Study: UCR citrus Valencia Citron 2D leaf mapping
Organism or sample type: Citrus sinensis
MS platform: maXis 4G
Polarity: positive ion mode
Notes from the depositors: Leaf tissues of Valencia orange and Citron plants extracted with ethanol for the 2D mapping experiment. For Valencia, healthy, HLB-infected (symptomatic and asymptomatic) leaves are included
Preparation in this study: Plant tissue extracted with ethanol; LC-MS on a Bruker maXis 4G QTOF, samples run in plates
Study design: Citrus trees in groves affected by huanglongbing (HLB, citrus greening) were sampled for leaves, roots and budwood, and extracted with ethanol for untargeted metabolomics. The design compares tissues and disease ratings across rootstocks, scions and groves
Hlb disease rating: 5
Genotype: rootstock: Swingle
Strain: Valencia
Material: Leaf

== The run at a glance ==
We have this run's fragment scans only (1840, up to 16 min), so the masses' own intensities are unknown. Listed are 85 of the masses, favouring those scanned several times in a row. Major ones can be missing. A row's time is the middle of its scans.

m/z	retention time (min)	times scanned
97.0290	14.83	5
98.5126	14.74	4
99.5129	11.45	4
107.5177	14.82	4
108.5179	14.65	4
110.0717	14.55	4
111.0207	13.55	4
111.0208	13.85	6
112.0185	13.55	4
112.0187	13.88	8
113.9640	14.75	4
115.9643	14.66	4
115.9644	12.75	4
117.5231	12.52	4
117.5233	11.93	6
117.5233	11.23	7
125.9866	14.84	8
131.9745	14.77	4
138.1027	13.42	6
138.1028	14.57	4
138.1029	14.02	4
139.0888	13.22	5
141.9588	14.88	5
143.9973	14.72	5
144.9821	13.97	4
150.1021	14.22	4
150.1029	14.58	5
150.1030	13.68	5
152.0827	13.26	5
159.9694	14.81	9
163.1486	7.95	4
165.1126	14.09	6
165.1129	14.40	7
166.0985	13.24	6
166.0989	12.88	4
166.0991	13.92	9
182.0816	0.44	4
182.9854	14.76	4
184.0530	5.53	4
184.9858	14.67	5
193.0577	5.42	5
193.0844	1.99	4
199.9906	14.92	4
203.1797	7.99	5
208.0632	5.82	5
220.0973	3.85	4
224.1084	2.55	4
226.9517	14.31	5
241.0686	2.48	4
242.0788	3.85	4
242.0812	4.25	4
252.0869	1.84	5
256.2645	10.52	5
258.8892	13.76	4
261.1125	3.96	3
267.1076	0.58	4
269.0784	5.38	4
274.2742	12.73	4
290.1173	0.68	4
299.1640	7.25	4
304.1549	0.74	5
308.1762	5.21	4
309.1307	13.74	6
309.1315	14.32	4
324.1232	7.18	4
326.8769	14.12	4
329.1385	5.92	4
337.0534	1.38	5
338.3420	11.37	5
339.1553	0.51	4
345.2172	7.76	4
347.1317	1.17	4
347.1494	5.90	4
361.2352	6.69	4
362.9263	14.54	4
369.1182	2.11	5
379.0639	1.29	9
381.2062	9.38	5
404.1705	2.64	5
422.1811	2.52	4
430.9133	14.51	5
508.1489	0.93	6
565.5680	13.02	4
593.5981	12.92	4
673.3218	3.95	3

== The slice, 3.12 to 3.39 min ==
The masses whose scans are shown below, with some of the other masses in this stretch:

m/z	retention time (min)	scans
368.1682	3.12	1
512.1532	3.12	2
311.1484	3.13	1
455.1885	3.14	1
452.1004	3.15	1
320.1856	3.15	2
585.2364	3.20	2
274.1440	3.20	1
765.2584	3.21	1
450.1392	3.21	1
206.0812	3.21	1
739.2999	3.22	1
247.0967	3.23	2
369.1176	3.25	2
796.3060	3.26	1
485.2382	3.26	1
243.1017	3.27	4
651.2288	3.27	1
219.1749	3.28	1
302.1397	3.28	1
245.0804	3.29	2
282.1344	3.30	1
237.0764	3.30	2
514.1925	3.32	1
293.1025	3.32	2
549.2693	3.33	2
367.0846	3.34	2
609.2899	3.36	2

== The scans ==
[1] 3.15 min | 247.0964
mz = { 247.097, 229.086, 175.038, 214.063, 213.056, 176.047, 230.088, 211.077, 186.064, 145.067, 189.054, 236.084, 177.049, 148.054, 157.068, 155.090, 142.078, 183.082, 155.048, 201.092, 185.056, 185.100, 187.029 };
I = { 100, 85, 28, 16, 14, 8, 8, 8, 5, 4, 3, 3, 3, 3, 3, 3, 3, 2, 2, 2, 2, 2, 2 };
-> Tentatively Marmesin, CC(C)(O)C1Cc2cc3ccc(=O)oc3cc2O1 (C14H14O4, [M+H]+). (p = 0.64). Class: Coumarins and derivatives.
Peak formulas, by exact mass:
247.097 precursor
229.086 C14H13O3+ (loss of H2O)
214.063 C13H10O3+•
213.056 C13H9O3+
175.038 C10H7O3+ (loss of C4H8O)
Ranked candidates for C14H14O4 [M+H]+:
0.64 Marmesin, CC(C)(O)C1Cc2cc3ccc(=O)oc3cc2O1
0.09 Aegelinol, CC1(C)Oc2cc3oc(=O)ccc3cc2CC1O
0.03 CC(C)(O)C1COc2cc3oc(=O)ccc3cc21
0.24 none of these

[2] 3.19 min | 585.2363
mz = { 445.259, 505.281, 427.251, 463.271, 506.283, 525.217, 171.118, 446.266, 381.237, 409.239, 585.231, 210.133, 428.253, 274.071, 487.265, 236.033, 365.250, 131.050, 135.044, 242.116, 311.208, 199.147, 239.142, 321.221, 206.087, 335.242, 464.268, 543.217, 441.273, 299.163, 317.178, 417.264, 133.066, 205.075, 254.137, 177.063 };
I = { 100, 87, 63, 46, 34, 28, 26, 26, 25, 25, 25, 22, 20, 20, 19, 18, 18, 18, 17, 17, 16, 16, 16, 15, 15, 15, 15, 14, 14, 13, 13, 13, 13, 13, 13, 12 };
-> Ion formula probably C26H42NaO11S+. A better scan would help confirm this.

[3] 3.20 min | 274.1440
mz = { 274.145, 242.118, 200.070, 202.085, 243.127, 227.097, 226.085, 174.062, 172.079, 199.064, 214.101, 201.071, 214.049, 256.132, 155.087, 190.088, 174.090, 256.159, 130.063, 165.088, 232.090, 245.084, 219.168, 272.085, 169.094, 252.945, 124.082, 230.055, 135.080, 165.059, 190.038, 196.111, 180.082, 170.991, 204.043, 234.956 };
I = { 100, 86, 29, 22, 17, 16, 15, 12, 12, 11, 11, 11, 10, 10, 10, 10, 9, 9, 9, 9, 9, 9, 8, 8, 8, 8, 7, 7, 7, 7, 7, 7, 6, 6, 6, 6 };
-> Ion C16H20NO3+, likely [M+H]+ of C16H19NO3; structure open.

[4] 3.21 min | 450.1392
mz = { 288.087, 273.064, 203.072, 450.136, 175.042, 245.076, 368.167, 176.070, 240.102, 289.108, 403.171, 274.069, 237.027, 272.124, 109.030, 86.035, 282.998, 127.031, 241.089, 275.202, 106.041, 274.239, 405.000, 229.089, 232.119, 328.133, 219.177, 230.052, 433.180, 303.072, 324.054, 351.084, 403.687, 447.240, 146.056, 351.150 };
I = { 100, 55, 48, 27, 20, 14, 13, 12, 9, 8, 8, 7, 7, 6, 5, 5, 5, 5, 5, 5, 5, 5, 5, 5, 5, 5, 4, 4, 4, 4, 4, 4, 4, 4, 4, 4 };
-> Ion formula probably C21H24NO10+. (p = 0.60).
Peak formulas, by exact mass:
450.136 precursor
303.072 C12H15O9+
289.108 C16H17O5+
288.087 C15H14NO5+
273.064 C14H11NO5+•
240.102 C15H14NO2+
203.072 C15H9N+•
176.070 C10H10NO2+

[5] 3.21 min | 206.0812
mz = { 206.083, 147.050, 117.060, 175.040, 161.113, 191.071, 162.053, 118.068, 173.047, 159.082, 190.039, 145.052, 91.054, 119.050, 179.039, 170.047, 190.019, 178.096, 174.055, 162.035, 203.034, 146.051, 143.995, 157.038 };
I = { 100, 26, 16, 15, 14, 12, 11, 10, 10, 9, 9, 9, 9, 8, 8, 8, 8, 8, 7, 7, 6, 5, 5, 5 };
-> The ion is C11H12NO3+.

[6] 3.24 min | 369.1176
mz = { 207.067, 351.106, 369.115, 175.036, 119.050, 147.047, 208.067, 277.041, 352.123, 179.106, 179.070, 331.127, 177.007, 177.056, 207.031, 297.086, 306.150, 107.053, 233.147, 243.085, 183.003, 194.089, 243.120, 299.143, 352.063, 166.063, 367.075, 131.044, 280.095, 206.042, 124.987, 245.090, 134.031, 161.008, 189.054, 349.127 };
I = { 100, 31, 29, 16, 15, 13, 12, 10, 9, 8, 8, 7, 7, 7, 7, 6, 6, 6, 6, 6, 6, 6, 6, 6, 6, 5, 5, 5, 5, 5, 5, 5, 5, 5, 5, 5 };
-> Ion C17H21O9+, likely [M+H]+ of C17H20O9; structure open. Much of the strong signal is not assigned to this ion.

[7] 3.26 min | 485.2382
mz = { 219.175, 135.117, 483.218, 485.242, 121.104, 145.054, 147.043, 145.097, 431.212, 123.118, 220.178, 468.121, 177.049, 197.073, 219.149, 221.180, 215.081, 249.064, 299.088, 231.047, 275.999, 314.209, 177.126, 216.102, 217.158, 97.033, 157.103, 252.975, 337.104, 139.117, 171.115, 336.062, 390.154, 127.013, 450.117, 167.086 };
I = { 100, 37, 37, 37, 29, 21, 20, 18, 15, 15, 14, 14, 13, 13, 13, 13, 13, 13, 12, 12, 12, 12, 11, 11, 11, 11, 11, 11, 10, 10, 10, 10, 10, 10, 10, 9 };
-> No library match. No formula scored well. Small ions: 167.086 C13H11+, 145.097 C6H13N2O2+, 135.117 C10H15+.

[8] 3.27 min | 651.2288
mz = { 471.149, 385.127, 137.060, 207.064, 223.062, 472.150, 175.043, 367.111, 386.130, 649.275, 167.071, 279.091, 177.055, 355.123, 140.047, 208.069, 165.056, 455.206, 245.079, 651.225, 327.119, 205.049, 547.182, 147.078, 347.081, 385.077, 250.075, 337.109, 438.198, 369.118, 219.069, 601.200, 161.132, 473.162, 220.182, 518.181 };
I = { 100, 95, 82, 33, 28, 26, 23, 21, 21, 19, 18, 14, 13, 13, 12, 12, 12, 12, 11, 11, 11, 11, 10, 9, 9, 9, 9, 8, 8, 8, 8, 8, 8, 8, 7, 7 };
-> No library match. No formula scored well. Small ions: 167.071 C9H11O3+, 161.132 C12H17+, 137.060 C8H9O2+.

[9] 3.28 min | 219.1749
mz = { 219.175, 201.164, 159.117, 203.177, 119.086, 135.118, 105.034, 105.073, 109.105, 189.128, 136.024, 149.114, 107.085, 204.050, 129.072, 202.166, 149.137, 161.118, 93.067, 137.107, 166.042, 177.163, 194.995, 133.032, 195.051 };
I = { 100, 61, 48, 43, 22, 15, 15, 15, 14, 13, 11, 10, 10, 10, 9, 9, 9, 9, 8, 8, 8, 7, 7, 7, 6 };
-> The ion is C15H23O+.

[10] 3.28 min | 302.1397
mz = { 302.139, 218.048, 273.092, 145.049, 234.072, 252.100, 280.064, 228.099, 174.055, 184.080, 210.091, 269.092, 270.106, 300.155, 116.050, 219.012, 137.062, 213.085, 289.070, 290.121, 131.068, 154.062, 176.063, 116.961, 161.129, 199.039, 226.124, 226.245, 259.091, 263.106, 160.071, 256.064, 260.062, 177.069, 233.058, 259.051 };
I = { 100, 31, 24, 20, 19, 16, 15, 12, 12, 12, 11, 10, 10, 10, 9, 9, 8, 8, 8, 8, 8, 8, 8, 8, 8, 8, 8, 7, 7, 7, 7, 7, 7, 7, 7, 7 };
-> Ion formula probably C17H20NO4+. A better scan would help confirm this.

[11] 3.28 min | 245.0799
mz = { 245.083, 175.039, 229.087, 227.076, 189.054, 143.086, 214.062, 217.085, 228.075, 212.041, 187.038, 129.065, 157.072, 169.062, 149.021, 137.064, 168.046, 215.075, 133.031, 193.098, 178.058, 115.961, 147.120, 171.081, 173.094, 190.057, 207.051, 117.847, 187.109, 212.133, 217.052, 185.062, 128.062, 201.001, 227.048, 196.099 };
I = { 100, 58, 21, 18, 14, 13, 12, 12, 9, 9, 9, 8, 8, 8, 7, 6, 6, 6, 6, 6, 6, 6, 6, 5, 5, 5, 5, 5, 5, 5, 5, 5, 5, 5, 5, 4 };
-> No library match. No formula scored well. Mass differences fit CO to 217.085. Small ions: 143.086 C11H11+.

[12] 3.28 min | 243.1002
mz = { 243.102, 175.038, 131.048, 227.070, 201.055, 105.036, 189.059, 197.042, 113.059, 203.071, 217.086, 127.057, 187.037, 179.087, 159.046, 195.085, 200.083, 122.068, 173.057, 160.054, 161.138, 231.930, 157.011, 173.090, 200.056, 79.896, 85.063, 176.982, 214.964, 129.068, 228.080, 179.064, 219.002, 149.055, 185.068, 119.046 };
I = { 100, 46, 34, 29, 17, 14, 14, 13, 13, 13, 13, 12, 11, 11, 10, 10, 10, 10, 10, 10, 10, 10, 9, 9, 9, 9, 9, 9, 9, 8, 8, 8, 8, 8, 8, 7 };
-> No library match. No formula scored well. Mass differences fit C4H8 to 187.037, C5H8 to 175.038.

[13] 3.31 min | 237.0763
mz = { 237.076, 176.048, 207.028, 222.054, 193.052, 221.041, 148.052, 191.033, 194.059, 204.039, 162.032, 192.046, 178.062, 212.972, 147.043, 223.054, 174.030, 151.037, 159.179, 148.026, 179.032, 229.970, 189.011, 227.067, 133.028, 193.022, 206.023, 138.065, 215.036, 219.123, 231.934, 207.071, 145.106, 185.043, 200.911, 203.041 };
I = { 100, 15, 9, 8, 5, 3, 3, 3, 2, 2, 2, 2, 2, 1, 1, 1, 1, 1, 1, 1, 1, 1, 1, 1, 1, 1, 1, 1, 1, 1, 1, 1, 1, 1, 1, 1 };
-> Ion C12H13O5+, likely [M+H]+ of C12H12O5; structure open. A better scan would help confirm this. (p = 0.84).
Peak formulas, by exact mass:
237.076 precursor
207.028 C10H7O5+ (loss of C2H6)
191.033 C10H7O4+ (loss of C2H6O)
178.062 C10H10O3+•
176.048 C10H8O3+•
162.032 C9H6O3+•
148.052 C9H8O2+•
133.028 C8H5O2+
Ranked candidates for C12H12O5 [M+H]+:
0.09 6,7,8-trimethoxychromen-2-one, COc1cc2ccc(=O)oc2c(OC)c1OC
0.07 5,7,8-Trimethoxycoumarin, COc1cc(OC)c2ccc(=O)oc2c1OC
0.06 2,7,8-trimethoxychromen-4-one, COc1cc(=O)c2ccc(OC)c(OC)c2o1
0.03 5,6,7-Trimethoxycoumarin, COc1cc2oc(=O)ccc2c(OC)c1OC
0.75 none of these

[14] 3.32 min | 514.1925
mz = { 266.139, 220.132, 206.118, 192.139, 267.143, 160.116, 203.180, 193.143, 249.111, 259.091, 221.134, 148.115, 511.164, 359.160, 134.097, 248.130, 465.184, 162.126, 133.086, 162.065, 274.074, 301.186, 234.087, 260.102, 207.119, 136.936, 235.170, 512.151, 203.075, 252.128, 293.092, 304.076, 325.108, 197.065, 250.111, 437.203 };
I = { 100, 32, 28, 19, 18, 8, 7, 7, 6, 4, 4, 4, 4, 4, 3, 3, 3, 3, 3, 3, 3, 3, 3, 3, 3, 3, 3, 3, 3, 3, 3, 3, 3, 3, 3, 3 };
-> Ion formula probably C23H32NO12+. Another ion of the same compound would help confirm this. (p = 0.66).
Peak formulas, by exact mass:
266.139 C14H20NO4+
206.118 C12H16NO2+
203.180 C15H23+
192.139 C12H18NO+

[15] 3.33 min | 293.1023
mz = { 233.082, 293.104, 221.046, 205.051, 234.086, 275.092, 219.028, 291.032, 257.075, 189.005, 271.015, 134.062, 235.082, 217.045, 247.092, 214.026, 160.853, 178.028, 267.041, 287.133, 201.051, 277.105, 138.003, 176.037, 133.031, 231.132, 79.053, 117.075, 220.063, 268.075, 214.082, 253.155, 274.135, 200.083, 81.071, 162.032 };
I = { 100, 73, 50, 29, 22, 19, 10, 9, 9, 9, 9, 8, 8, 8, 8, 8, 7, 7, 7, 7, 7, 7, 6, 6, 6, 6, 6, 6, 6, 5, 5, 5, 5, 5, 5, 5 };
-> Ion C15H17O6+, likely [M+H]+ of C15H16O6; structure open. (p = 0.78).
Peak formulas, by exact mass:
293.104 precursor
275.092 C15H15O5+ (loss of H2O)
233.082 C13H13O4+ (loss of C2H4O2)
219.028 C11H7O5+ (loss of C4H10O)
205.051 C11H9O4+ (loss of C4H8O2)
79.053 C6H7+
Ranked candidates for C15H16O6 [M+H]+:
0.19 Grandmarin, COc1cc2c(c3oc(=O)ccc13)C(O)C(O)C(C)(C)O2
0.81 none of these

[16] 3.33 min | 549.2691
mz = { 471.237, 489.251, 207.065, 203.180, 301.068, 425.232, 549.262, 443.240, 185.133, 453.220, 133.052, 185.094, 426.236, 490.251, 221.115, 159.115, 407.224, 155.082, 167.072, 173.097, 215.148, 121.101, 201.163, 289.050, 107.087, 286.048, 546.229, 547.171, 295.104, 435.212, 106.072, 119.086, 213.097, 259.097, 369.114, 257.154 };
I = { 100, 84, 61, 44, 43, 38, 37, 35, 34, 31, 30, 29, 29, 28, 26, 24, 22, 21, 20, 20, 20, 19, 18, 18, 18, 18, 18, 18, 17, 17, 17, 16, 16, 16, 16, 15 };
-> Ion formula probably C29H41O10+. A better scan would help confirm this.

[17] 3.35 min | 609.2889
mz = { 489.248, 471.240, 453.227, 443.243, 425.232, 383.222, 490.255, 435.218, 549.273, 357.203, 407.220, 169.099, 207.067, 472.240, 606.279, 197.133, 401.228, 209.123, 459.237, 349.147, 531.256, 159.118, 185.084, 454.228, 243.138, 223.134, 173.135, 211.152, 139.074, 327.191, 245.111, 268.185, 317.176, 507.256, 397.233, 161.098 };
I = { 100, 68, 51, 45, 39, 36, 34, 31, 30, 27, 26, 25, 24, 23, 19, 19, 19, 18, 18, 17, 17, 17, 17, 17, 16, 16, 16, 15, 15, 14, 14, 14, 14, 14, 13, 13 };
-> Ion formula probably C31H45O12+.

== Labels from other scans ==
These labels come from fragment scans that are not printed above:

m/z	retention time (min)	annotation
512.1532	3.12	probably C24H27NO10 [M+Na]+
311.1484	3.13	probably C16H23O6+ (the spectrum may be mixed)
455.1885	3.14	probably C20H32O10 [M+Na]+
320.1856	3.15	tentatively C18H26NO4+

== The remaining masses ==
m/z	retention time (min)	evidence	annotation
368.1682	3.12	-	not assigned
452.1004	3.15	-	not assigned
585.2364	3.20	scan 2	tentatively C26H42NaO11S+
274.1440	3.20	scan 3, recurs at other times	probably C16H19NO3 [M+H]+ (perhaps background, or a peak's tail)
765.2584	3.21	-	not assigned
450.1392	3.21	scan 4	tentatively C21H24NO10+
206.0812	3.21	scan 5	probably C11H12NO3+
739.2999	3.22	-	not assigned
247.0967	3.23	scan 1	tentatively Marmesin, C14H14O4 [M+H]+
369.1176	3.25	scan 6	probably C17H20O9 [M+H]+ (the spectrum may be mixed)
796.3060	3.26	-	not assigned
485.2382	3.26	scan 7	not assigned
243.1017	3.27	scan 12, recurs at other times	not assigned (perhaps background, or a peak's tail)
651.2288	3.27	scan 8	not assigned
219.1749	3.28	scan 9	probably C15H23O+
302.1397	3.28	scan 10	tentatively C17H20NO4+
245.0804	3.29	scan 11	not assigned
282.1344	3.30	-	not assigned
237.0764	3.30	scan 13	probably C12H12O5 [M+H]+
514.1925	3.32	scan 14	tentatively C23H32NO12+
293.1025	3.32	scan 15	probably C15H16O6 [M+H]+
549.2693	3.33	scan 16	tentatively C29H41O10+
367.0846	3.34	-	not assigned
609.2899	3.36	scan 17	tentatively C31H45O12+